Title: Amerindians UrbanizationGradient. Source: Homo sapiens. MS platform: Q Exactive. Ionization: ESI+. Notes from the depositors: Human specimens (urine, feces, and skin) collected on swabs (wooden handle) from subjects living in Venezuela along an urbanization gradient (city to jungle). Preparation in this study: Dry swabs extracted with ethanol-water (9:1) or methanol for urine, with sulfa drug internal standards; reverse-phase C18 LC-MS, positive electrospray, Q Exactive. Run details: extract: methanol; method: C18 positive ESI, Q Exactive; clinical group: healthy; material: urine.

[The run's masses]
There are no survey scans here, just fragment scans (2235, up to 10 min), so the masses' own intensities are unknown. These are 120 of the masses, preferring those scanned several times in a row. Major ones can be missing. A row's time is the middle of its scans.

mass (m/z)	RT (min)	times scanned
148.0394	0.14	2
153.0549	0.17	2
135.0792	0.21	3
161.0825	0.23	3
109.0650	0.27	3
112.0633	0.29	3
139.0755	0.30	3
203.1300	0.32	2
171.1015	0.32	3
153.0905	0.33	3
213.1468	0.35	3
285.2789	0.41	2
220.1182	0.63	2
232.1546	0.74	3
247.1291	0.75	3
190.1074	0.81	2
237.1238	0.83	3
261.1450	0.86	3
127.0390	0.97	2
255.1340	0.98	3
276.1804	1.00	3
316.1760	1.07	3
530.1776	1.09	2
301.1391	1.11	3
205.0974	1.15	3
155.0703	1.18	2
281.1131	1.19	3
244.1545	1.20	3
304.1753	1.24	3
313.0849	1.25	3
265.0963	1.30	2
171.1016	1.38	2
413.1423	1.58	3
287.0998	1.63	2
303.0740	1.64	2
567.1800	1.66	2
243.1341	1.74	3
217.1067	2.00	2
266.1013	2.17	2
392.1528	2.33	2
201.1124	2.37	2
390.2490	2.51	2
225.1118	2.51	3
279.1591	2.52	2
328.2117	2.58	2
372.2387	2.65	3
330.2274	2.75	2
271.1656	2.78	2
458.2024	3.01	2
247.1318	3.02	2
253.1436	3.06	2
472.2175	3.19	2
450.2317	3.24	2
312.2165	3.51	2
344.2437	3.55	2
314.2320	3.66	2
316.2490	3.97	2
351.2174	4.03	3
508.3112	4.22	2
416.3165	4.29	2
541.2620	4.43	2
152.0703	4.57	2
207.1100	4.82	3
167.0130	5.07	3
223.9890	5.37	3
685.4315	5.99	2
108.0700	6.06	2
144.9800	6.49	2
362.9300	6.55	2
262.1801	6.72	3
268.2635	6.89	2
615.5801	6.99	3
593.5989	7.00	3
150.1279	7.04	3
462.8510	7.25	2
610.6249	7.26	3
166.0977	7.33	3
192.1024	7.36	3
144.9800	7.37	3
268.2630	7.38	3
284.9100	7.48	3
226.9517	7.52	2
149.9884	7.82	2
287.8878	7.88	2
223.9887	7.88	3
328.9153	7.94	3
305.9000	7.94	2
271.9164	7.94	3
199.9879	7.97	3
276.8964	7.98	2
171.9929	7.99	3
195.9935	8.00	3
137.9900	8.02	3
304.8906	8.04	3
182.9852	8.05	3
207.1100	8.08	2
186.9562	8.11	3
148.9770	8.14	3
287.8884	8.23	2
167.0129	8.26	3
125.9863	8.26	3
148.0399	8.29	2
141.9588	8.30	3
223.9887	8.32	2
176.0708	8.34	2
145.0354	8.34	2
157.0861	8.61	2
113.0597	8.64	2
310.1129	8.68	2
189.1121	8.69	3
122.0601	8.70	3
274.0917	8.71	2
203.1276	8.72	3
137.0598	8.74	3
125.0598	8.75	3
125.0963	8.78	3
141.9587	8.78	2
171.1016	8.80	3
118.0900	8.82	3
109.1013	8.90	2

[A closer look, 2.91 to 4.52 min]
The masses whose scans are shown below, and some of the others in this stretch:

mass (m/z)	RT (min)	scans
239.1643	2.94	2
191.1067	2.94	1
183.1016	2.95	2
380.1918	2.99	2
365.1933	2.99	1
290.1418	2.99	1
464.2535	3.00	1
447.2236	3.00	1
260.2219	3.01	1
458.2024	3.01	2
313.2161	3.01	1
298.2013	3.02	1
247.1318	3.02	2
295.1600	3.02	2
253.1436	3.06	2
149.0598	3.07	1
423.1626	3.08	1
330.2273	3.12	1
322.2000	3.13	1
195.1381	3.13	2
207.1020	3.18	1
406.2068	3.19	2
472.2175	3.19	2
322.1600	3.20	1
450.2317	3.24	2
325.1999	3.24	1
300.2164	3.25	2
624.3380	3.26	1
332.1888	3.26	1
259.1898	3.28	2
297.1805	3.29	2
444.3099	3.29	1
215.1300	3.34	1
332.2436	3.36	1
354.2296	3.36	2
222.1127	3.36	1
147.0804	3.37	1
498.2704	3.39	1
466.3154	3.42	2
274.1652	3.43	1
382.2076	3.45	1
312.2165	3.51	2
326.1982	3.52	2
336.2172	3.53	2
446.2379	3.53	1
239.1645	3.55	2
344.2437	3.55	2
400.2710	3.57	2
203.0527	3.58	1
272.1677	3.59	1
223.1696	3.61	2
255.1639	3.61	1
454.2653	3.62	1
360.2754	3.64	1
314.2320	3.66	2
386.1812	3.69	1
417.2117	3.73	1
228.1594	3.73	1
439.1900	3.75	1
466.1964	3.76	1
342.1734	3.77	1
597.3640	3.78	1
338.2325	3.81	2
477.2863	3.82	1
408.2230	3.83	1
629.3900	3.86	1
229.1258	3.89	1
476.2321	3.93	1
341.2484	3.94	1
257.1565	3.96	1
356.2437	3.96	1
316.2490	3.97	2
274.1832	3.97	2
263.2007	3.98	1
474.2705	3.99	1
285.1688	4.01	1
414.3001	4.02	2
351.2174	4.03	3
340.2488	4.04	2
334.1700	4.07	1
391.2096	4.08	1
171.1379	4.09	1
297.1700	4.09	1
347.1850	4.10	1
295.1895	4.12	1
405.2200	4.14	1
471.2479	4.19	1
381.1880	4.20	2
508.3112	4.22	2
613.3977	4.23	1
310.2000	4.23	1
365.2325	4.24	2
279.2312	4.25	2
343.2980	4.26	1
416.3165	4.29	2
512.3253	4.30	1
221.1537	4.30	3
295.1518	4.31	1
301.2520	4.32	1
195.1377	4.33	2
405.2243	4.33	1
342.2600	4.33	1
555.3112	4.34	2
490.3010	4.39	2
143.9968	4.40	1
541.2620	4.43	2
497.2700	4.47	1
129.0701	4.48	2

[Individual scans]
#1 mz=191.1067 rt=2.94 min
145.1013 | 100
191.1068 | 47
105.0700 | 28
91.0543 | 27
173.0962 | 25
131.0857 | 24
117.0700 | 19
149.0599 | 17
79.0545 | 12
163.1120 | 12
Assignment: [M+H]+ of C12H14O2; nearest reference CCC=Cc1oc(O)c2c1CCC=C2, or a close isomer.
Peak assignments: 191.1068 precursor | 173.0962 C12H13O+ (H2O lost) | 163.1120 C11H15O+ (CO lost) | 149.0599 C9H9O2+ (C3H6 lost) | 145.1013 C11H13+ (CH2O2 lost) | 131.0857 C10H11+ (C2H4O2 lost) | 117.0700 C9H9+ (C3H6O2 lost) | 105.0700 C8H9+ (C4H6O2 lost) | 91.0543 C7H7+ (C5H8O2 lost) | 79.0545 C6H7+ (C6H8O2 lost)

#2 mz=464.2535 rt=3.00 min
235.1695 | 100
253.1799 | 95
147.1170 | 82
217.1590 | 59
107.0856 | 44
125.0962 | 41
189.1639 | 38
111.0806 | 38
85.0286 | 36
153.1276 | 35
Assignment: Best ion formula, uncertain: C27H34N3O4+. This scan alone may not settle the call. (p = 0.68).
Peak assignments: 253.1799 C15H25O3+ | 235.1695 C15H23O2+ | 217.1590 C15H21O+ | 189.1639 C14H21+ | 153.1276 C10H17O+ | 147.1170 C11H15+ | 125.0962 C8H13O+ | 111.0806 C7H11O+ | 107.0856 C8H11+ | 85.0286 C4H5O2+

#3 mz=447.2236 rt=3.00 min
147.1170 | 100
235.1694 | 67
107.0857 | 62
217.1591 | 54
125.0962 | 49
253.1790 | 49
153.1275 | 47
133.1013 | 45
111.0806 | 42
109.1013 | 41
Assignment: Composition C21H35O10+; not identified further. (p = 0.98).
Peak assignments: 253.1790 C15H25O3+ (C6H10O7 lost) | 235.1694 C15H23O2+ | 217.1591 C15H21O+ | 153.1275 C10H17O+ | 147.1170 C11H15+ | 133.1013 C10H13+ | 125.0962 C8H13O+ | 111.0806 C7H11O+ | 109.1013 C8H13+ | 107.0857 C8H11+

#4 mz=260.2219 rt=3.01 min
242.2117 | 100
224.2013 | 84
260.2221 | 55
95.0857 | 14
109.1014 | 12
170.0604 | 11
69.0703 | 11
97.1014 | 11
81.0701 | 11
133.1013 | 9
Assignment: C14H30NO3+; most likely C14H29NO3 as [M+H]+. No structure assigned. (p = 0.97). Likely class: Fatty Acyls.
Peak assignments: 260.2221 precursor | 242.2117 C14H28NO2+ (H2O lost) | 224.2013 C14H26NO+ (2 H2O lost) | 133.1013 C10H13+ | 109.1014 C8H13+ | 97.1014 C7H13+ (C7H17NO3 lost) | 95.0857 C7H11+ | 81.0701 C6H9+ | 69.0703 C5H9+ (C9H21NO3 lost)

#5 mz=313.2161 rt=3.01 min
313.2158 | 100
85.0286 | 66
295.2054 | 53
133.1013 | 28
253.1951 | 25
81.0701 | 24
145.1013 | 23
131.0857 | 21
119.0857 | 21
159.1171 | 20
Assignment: Composition C21H29O2+; not identified further. (p = 1.00).
Peak assignments: 313.2158 precursor | 295.2054 C21H27O+ (H2O lost) | 253.1951 C19H25+ (C2H4O2 lost) | 159.1171 C12H15+ (C9H14O2 lost) | 145.1013 C11H13+ (C10H16O2 lost) | 133.1013 C10H13+ (C11H16O2 lost) | 131.0857 C10H11+ (C11H18O2 lost) | 119.0857 C9H11+ (C12H18O2 lost) | 85.0286 C4H5O2+ | 81.0701 C6H9+

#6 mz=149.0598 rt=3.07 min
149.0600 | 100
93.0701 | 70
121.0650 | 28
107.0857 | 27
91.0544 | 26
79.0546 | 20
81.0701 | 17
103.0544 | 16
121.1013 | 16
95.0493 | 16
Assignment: Composition C9H9O2+; not identified further. May be an in-source fragment. (p = 1.00).
Peak assignments: 149.0600 precursor | 121.0650 C8H9O+ (CO lost) | 103.0544 C8H7+ (CH2O2 lost) | 95.0493 C6H7O+ (C3H2O lost) | 93.0701 C7H9+ (C2O2 lost) | 91.0544 C7H7+ (C2H2O2 lost) | 79.0546 C6H7+ (C3H2O2 lost)

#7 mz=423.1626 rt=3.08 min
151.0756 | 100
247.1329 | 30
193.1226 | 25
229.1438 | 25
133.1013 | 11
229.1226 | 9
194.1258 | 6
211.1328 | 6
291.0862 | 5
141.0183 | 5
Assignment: Composition C21H27O9+; not identified further. (p = 0.98).
Peak assignments: 291.0862 C15H15O6+ (C6H12O3 lost) | 247.1329 C15H19O3+ (C6H8O6 lost) | 229.1438 C12H21O4+ (C9H6O5 lost) | 229.1226 C15H17O2+ (C6H10O7 lost) | 211.1328 C12H19O3+ | 193.1226 C12H17O2+ | 151.0756 C9H11O2+ | 141.0183 C6H5O4+ | 133.1013 C10H13+

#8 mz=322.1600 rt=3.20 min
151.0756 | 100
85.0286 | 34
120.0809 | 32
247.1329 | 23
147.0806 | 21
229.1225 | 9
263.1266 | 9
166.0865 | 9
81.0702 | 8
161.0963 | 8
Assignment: By mass alone: 120.0809 C8H10N+, 85.0286 C4H5O2+, 81.0702 C6H9+. Often a marker: 120.0809 (phenylalanine immonium); isomers are possible.

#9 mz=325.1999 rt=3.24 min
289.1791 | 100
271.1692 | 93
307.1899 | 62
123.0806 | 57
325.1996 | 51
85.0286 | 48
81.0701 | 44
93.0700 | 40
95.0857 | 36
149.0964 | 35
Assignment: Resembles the [M+H-H2O]+ spectrum of FA 18:2;O3 (m/z 311.2217); the precursor differs by +O -H2. (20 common, 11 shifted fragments) That gives C18H29O5+. The scaffold is a hypothesis.
Peak assignments: 325.1996 precursor | 307.1899 C18H27O4+ (H2O lost) | 289.1791 C18H25O3+ (2 H2O lost) | 271.1692 C18H23O2+ (3 H2O lost) | 149.0964 C10H13O+ (C8H16O4 lost) | 123.0806 C8H11O+ | 95.0857 C7H11+ | 93.0700 C7H9+ | 81.0701 C6H9+

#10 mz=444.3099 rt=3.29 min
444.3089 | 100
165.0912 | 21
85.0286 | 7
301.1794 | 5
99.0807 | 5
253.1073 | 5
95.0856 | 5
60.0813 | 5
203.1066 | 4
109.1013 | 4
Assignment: By mass alone: 109.1013 C8H13+, 99.0807 C6H11O+, 95.0856 C7H11+, 85.0286 C4H5O2+, 60.0813 C3H10N+. Often a marker: 85.0286 (the acylcarnitine marker); isomers are possible. Ranked ion formulas (unconfirmed): C27H42NO4+ 0.41.

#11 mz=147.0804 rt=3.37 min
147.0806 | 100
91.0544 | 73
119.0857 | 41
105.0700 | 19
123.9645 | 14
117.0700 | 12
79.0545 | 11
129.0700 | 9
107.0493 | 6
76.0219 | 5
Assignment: Composition C10H11O+; not identified further. (p = 1.00).
Peak assignments: 147.0806 precursor | 129.0700 C10H9+ (H2O lost) | 119.0857 C9H11+ (CO lost) | 117.0700 C9H9+ (CH2O lost) | 107.0493 C7H7O+ (C3H4 lost) | 105.0700 C8H9+ (C2H2O lost) | 91.0544 C7H7+ (C3H4O lost) | 79.0545 C6H7+ (C4H4O lost)

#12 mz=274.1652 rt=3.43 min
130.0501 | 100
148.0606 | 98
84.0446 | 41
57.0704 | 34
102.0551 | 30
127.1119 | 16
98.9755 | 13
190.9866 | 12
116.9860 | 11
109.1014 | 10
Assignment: [M+H]+ of C13H23NO5, probably Glu-C8:0, CCCCCCCC(=O)NC(CCC(=O)O)C(=O)O. (p = 0.77). Likely class: Carboxylic acids and derivatives.
Structure candidates for C13H23NO5 [M+H]+, most likely first: 77% Glu-C8:0, CCCCCCCC(=O)NC(CCC(=O)O)C(=O)O | 23% not listed
Peak assignments: 148.0606 C5H10NO4+ (piece *NC(CCC(=O)O)C(=O)O) | 130.0501 C5H8NO3+ (C8H16O2 lost) | 127.1119 C8H15O+ (piece *C(=O)CCCCCCC) | 109.1014 C8H13+ (C5H11NO5 lost) | 102.0551 C4H8NO2+ (C9H16O3 lost) | 84.0446 C4H6NO+ (C9H18O4 lost) | 57.0704 C4H9+ (piece *CCCC)

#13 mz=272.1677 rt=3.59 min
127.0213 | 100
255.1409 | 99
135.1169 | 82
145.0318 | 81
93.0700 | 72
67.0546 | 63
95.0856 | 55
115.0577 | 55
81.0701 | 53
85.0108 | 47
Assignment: Composition C14H26NO2S+; not identified further. (p = 0.93).
Peak assignments: 255.1409 C14H23O2S+ (NH3 lost) | 145.0318 C6H9O2S+ (C8H17N lost) | 135.1169 C10H15+ (C4H11NO2S lost) | 127.0213 C6H7OS+ (C8H19NO lost) | 115.0577 C6H11S+ (C8H15NO2 lost) | 95.0856 C7H11+ (C7H15NO2S lost) | 93.0700 C7H9+ (C7H17NO2S lost) | 85.0108 C4H5S+ (C10H21NO2 lost) | 81.0701 C6H9+ (C8H17NO2S lost) | 67.0546 C5H7+

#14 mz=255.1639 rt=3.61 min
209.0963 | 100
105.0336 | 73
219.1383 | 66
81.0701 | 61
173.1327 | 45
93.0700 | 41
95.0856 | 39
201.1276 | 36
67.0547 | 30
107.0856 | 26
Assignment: By mass alone: 107.0856 C8H11+, 95.0856 C7H11+, 93.0700 C7H9+, 81.0701 C6H9+, 67.0547 C5H7+.

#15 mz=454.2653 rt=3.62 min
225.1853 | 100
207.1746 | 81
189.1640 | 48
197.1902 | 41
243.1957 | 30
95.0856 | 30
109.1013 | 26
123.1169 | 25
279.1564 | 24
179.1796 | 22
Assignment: C20H40NO10+; most likely C20H36O10 as [M+NH4]+. No structure assigned. (p = 0.99). Likely class: Fatty Acyls.
Peak assignments: 243.1957 C14H27O3+ | 225.1853 C14H25O2+ | 207.1746 C14H23O+ | 197.1902 C13H25O+ | 189.1640 C14H21+ | 179.1796 C13H23+ | 123.1169 C9H15+ | 109.1013 C8H13+ | 95.0856 C7H11+

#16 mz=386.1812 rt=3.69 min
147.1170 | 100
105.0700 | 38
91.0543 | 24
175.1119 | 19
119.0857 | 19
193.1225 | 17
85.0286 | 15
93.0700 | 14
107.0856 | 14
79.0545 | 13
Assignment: C18H28NO8+; most likely C18H24O8 as [M+NH4]+. No structure assigned. (p = 0.98). Likely class: Organooxygen compounds.
Peak assignments: 193.1225 C12H17O2+ (C6H11NO6 lost) | 175.1119 C12H15O+ | 147.1170 C11H15+ | 119.0857 C9H11+ | 107.0856 C8H11+ | 105.0700 C8H9+ | 93.0700 C7H9+ | 91.0543 C7H7+ | 85.0286 C4H5O2+ | 79.0545 C6H7+

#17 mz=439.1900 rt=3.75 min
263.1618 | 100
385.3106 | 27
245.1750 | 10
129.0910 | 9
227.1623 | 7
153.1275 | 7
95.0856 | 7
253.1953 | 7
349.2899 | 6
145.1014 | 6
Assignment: By mass alone: 145.1014 C11H13+, 95.0856 C7H11+.

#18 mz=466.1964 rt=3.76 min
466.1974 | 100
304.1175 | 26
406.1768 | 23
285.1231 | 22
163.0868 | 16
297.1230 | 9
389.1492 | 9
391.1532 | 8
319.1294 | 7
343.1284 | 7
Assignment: C25H28N3O6+; most likely C25H27N3O6 as [M+H]+. No structure assigned. (p = 0.96). Likely class: Tetrapyrroles and derivatives.
Structure candidates for C25H27N3O6 [M+H]+, most likely first: 29% Uroerythrin, C=CC1=C(C)C(=O)N=C1C=c1[nH]c(=Cc2[nH]c(O)c(C)c2CCC(=O)O)c(CCC(=O)O)c1C | 25% C=CC1=C(C)C(=Cc2[nH]c(C=C3NC(=O)C(C)=C3CCC(=O)O)c(CCC(=O)O)c2C)NC1=O | 46% not listed
Peak assignments: 466.1974 precursor | 406.1768 C23H24N3O4+ (C2H4O2 lost) | 389.1492 C23H21N2O4+ (C2H7NO2 lost) | 343.1284 C18H19N2O5+ (C7H9NO lost) | 319.1294 C16H19N2O5+ (C9H9NO lost) | 304.1175 C16H18NO5+ (C9H10N2O lost) | 297.1230 C17H17N2O3+ (C8H11NO3 lost) | 285.1231 C16H17N2O3+ (C9H11NO3 lost) | 163.0868 C9H11N2O+

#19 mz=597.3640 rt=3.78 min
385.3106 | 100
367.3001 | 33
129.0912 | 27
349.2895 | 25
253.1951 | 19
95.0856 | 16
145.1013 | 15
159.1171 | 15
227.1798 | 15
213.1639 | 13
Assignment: Composition C32H53O10+; not identified further. (p = 1.00). Likely class: Steroids and steroid derivatives.
Peak assignments: 385.3106 C26H41O2+ | 367.3001 C26H39O+ | 253.1951 C19H25+ | 227.1798 C17H23+ | 213.1639 C16H21+ | 159.1171 C12H15+ | 145.1013 C11H13+ | 129.0912 C7H13O2+ | 95.0856 C7H11+

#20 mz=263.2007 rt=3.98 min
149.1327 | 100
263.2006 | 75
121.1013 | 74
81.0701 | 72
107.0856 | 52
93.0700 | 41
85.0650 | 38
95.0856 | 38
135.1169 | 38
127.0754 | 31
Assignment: Composition C17H27O2+; not identified further. (p = 1.00).
Peak assignments: 263.2006 precursor | 149.1327 C11H17+ (C6H10O2 lost) | 135.1169 C10H15+ (C7H12O2 lost) | 127.0754 C7H11O2+ (C10H16 lost) | 121.1013 C9H13+ (C8H14O2 lost) | 107.0856 C8H11+ (C9H16O2 lost) | 95.0856 C7H11+ (C10H16O2 lost) | 93.0700 C7H9+ (C10H18O2 lost) | 85.0650 C5H9O+ (C12H18O lost) | 81.0701 C6H9+ (C11H18O2 lost)

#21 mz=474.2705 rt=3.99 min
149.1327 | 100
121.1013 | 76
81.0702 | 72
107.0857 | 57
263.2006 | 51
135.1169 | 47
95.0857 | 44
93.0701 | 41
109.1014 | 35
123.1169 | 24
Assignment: C23H40NO9+; most likely C23H36O9 as [M+NH4]+. No structure assigned. (p = 0.95).
Peak assignments: 263.2006 C17H27O2+ | 149.1327 C11H17+ | 135.1169 C10H15+ | 123.1169 C9H15+ | 121.1013 C9H13+ | 109.1014 C8H13+ | 107.0857 C8H11+ | 95.0857 C7H11+ | 93.0701 C7H9+ | 81.0702 C6H9+

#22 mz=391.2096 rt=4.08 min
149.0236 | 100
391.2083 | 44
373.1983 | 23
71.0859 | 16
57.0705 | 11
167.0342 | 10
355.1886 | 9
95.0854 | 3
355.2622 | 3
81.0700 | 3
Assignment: C20H32NaO6+; most likely C20H32O6 as [M+Na]+. No structure assigned. This scan alone may not settle the call. (p = 0.90).
Peak assignments: 391.2083 precursor | 373.1983 C20H30NaO5+ (H2O lost) | 167.0342 C8H7O4+ | 149.0236 C8H5O3+ | 71.0859 C5H11+ | 57.0705 C4H9+

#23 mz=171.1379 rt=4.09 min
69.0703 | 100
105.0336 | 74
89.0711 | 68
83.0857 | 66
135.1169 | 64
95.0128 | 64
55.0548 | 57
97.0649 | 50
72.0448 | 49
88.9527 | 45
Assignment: Composition C10H19O2+; not identified further. (p = 0.92).
Peak assignments: 135.1169 C10H15+ (2 H2O lost) | 97.0649 C6H9O+ (C4H10O lost) | 83.0857 C6H11+ (C4H8O2 lost) | 69.0703 C5H9+ (C5H10O2 lost) | 55.0548 C4H7+ (C6H12O2 lost)

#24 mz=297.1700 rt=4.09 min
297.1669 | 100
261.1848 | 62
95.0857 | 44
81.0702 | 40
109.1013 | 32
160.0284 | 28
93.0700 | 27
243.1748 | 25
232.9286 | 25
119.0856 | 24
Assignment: By mass alone: 119.0856 C9H11+, 109.1013 C8H13+, 95.0857 C7H11+, 93.0700 C7H9+, 81.0702 C6H9+.

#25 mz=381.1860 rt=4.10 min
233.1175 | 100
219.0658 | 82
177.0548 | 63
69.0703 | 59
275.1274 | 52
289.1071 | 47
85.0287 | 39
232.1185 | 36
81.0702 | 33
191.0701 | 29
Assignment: By mass alone: 85.0287 C4H5O2+, 81.0702 C6H9+, 69.0703 C5H9+.

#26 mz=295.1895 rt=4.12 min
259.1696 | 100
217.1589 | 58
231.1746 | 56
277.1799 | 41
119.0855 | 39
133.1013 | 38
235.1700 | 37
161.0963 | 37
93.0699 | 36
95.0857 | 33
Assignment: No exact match. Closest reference: FA 18:2;O3 ([M+H-H2O]+ 311.2217), shifted by -16.0313 (-CH4). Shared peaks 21, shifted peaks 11. Ion formula C17H27O4+. The scaffold is a hypothesis.
Peak assignments: 277.1799 C17H25O3+ (H2O lost) | 259.1696 C17H23O2+ (2 H2O lost) | 235.1700 C15H23O2+ (C2H4O2 lost) | 161.0963 C11H13O+ (C6H14O3 lost) | 133.1013 C10H13+ (C7H14O4 lost) | 119.0855 C9H11+ (C8H16O4 lost) | 95.0857 C7H11+ | 93.0699 C7H9+

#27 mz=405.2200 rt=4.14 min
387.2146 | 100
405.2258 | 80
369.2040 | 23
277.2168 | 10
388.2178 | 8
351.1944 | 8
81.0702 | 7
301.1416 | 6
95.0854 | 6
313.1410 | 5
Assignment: By mass alone: 95.0854 C7H11+, 81.0702 C6H9+.

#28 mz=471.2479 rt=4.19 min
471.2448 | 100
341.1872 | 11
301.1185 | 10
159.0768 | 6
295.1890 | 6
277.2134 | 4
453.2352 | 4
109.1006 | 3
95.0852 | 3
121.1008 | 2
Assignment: By mass alone: 159.0768 C6H11N2O3+, 121.1008 C9H13+, 109.1006 C8H13+, 95.0852 C7H11+. Ranked ion formulas (unconfirmed): C24H36N2NaO6+ 0.22.

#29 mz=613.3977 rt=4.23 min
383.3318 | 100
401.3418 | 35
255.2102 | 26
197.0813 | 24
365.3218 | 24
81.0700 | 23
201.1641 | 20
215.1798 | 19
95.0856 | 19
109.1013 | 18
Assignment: C33H57O10+; most likely C33H56O10 as [M+H]+. No structure assigned. (p = 0.92). Likely class: Steroids and steroid derivatives.
Peak assignments: 401.3418 C27H45O2+ | 383.3318 C27H43O+ | 255.2102 C19H27+ | 215.1798 C16H23+ | 201.1641 C15H21+ | 197.0813 C10H13O4+ | 109.1013 C8H13+ | 95.0856 C7H11+ | 81.0700 C6H9+

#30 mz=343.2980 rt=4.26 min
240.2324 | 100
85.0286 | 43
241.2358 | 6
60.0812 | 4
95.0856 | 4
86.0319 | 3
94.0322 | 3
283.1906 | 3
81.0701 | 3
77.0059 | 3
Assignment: Lauramidopropyl betaine, CCCCCCCCCCCC(=O)NCCC[N+](C)(C)CC(=O)[O-] or a close isomer (C19H39N2O3, [M]+). (p = 0.97). Likely class: Carboxylic acids and derivatives.
Peak assignments: 240.2324 C15H30NO+ (C4H9NO2 lost) | 95.0856 C7H11+ | 85.0286 C4H5O2+ | 60.0812 C3H10N+

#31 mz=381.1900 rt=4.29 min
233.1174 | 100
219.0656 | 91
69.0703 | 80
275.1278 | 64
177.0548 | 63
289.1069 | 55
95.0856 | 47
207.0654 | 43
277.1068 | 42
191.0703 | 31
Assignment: C20H29O7+; most likely C20H28O7 as [M+H]+. No structure assigned. (p = 0.77).
Structure candidates for C20H28O7 [M+H]+, most likely first: 41% CC(C)=CCC1(O)C(=O)C(C(=O)C(C)C)=C(O)C1(O)C(=O)C=CC(C)(C)O | 3% CC(C)=CC1C(=O)C2(O)C(O)=C(C(=O)C(C)C)C(=O)C2(O)CC1C(C)(C)O | 56% not listed
Peak assignments: 277.1068 C15H17O5+ (C5H12O2 lost) | 275.1278 C16H19O4+ (C4H10O3 lost) | 233.1174 C14H17O3+ (C6H12O4 lost) | 219.0656 C12H11O4+ (C8H18O3 lost) | 207.0654 C11H11O4+ (C9H18O3 lost) | 191.0703 C11H11O3+ (C9H18O4 lost) | 177.0548 C10H9O3+ | 95.0856 C7H11+ | 69.0703 C5H9+

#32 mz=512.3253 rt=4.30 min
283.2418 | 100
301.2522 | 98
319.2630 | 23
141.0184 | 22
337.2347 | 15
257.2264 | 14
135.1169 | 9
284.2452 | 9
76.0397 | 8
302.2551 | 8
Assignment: Best ion formula, uncertain: C27H46NO8+. This scan alone may not settle the call. (p = 0.69).
Structure candidates for C27H42O8 [M+NH4]+, most likely first: 12% CC(=O)C1CCC2C3CCC4CC(OC5OC(C(=O)O)C(O)C(O)C5O)CCC4(C)C3CCC12C (in silico) | 88% not listed
Peak assignments: 319.2630 C21H35O2+ (C6H11NO6 lost) | 301.2522 C21H33O+ | 283.2418 C21H31+ | 257.2264 C19H29+ | 141.0184 C6H5O4+ | 135.1169 C10H15+

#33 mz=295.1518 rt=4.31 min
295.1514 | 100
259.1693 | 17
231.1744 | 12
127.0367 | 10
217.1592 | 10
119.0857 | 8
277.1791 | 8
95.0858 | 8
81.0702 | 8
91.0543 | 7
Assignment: Composition C14H24NaO5+; not identified further. Another ion of the same compound would help confirm this. (p = 0.94).
Peak assignments: 295.1514 precursor | 127.0367 C4H8NaO3+ (C10H16O2 lost) | 119.0857 C9H11+ | 95.0858 C7H11+ | 91.0543 C7H7+ | 81.0702 C6H9+

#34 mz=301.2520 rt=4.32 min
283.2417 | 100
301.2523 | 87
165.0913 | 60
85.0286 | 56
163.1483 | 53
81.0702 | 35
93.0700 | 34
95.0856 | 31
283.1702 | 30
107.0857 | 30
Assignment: Best ion formula, uncertain: C21H33O+. (p = 0.76).
Peak assignments: 301.2523 precursor | 283.2417 C21H31+ (H2O lost) | 163.1483 C12H19+ (C9H14O lost) | 107.0857 C8H11+ (C13H22O lost) | 95.0856 C7H11+ | 93.0700 C7H9+ | 81.0702 C6H9+

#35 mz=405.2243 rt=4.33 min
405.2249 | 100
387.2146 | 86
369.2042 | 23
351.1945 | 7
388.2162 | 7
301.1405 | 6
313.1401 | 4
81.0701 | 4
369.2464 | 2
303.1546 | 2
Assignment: C21H34NaO6+; most likely C21H34O6 as [M+Na]+. No structure assigned. (p = 0.94).
Peak assignments: 405.2249 precursor | 387.2146 C21H32NaO5+ (H2O lost) | 301.1405 C16H22NaO4+ (C5H12O2 lost) | 81.0701 C6H9+

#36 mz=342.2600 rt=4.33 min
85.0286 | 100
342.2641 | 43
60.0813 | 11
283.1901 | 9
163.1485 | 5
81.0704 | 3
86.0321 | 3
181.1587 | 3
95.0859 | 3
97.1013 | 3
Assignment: By mass alone: 85.0286 C4H5O2+, 60.0813 C3H10N+. Often a marker: 85.0286 (the acylcarnitine marker); isomers are possible.

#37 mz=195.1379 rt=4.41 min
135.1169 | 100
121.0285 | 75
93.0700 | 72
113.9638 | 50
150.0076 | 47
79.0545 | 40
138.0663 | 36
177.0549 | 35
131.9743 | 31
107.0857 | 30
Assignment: C12H19O2+; most likely C12H18O2 as [M+H]+. No structure assigned. (p = 0.73).
Peak assignments: 135.1169 C10H15+ (C2H4O2 lost) | 107.0857 C8H11+ (C4H8O2 lost) | 93.0700 C7H9+ (C5H10O2 lost) | 79.0545 C6H7+ (C6H12O2 lost)

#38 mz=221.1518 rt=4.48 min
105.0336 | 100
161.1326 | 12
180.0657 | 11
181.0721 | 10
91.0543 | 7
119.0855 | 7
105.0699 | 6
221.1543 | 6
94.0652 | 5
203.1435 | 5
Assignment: Best ion formula, uncertain: C12H22NaO2+. Another ion of the same compound would help confirm this.

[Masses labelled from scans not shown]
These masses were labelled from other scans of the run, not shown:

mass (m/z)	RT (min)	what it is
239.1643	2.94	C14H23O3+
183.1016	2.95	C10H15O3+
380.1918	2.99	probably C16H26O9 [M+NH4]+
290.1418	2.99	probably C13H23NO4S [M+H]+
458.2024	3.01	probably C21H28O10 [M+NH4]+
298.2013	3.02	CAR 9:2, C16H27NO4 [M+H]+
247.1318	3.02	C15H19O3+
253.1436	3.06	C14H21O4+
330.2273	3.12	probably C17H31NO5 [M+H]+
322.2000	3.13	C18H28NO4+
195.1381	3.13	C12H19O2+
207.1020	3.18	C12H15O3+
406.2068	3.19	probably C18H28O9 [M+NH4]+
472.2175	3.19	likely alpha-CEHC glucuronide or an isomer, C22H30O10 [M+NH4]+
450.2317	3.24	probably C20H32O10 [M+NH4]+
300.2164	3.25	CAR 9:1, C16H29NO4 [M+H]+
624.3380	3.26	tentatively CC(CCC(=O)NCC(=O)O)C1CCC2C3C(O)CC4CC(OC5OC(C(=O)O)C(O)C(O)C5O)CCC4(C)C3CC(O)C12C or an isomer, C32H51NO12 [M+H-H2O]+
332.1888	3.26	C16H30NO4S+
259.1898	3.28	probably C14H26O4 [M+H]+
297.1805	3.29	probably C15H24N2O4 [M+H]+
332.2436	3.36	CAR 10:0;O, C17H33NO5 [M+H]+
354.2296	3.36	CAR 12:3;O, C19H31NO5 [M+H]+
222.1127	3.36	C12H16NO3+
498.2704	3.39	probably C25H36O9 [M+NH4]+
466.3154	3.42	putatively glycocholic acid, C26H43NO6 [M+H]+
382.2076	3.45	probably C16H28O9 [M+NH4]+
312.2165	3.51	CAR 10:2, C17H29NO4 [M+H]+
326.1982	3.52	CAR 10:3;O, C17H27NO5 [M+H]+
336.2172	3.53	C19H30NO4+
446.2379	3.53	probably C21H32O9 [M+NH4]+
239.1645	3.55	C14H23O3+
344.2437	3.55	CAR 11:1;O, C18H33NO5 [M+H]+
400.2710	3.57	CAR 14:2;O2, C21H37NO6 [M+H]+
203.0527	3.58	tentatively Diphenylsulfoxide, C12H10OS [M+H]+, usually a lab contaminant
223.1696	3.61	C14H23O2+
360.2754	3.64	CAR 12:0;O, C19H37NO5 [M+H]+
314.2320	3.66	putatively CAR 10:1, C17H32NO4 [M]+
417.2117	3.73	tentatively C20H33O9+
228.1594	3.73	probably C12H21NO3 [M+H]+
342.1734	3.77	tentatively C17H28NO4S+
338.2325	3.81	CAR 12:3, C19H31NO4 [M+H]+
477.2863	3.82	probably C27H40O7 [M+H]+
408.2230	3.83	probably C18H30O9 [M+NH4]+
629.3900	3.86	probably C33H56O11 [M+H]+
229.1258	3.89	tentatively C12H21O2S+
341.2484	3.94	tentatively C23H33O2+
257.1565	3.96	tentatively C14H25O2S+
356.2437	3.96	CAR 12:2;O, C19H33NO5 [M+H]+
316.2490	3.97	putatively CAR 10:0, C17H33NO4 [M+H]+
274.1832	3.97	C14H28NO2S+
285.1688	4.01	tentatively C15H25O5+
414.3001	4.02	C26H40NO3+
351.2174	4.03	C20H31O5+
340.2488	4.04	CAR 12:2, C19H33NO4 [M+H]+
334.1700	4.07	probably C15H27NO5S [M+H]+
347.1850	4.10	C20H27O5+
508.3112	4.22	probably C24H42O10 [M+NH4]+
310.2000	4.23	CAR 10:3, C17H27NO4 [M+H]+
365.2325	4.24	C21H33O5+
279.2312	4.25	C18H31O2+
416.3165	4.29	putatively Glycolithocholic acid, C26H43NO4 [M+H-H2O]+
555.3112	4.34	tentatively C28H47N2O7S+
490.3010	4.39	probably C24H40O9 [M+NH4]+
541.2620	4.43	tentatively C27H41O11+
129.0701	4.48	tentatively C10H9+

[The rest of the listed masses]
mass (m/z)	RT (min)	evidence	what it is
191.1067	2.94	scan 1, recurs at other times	tentatively CCC=Cc1oc(O)c2c1CCC=C2 or an isomer, C12H14O2 [M+H]+ (perhaps background, or a peak's tail)
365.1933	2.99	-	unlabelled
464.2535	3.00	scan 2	tentatively C27H34N3O4+
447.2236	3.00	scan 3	C21H35O10+
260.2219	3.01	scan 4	probably C14H29NO3 [M+H]+
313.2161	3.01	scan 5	C21H29O2+
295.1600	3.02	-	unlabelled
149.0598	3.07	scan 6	C9H9O2+
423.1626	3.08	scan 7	C21H27O9+
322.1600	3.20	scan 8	unlabelled
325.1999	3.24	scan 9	C18H29O5+
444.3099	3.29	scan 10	unlabelled
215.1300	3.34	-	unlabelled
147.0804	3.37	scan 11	C10H11O+
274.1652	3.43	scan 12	likely Glu-C8:0, C13H23NO5 [M+H]+
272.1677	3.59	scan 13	C14H26NO2S+
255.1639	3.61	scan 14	unlabelled
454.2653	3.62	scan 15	probably C20H36O10 [M+NH4]+
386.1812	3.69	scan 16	probably C18H24O8 [M+NH4]+
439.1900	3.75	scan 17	unlabelled
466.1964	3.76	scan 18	probably C25H27N3O6 [M+H]+
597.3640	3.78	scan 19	C32H53O10+
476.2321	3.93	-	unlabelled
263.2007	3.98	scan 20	C17H27O2+
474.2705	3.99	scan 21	probably C23H36O9 [M+NH4]+
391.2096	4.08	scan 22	probably C20H32O6 [M+Na]+
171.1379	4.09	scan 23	C10H19O2+
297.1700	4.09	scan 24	unlabelled
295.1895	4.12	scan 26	C17H27O4+
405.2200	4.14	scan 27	unlabelled
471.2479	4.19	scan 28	unlabelled
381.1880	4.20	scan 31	probably C20H28O7 [M+H]+
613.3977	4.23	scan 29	probably C33H56O10 [M+H]+
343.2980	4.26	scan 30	Lauramidopropyl betaine or an isomer, C19H39N2O3 [M]+, usually a lab contaminant
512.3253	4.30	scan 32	tentatively C27H46NO8+
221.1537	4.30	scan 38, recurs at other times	tentatively C12H22NaO2+ (perhaps background, or a peak's tail)
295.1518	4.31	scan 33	probably C14H24NaO5+
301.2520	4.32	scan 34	tentatively C21H33O+
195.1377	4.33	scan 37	probably C12H18O2 [M+H]+
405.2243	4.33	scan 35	probably C21H34O6 [M+Na]+
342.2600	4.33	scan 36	unlabelled
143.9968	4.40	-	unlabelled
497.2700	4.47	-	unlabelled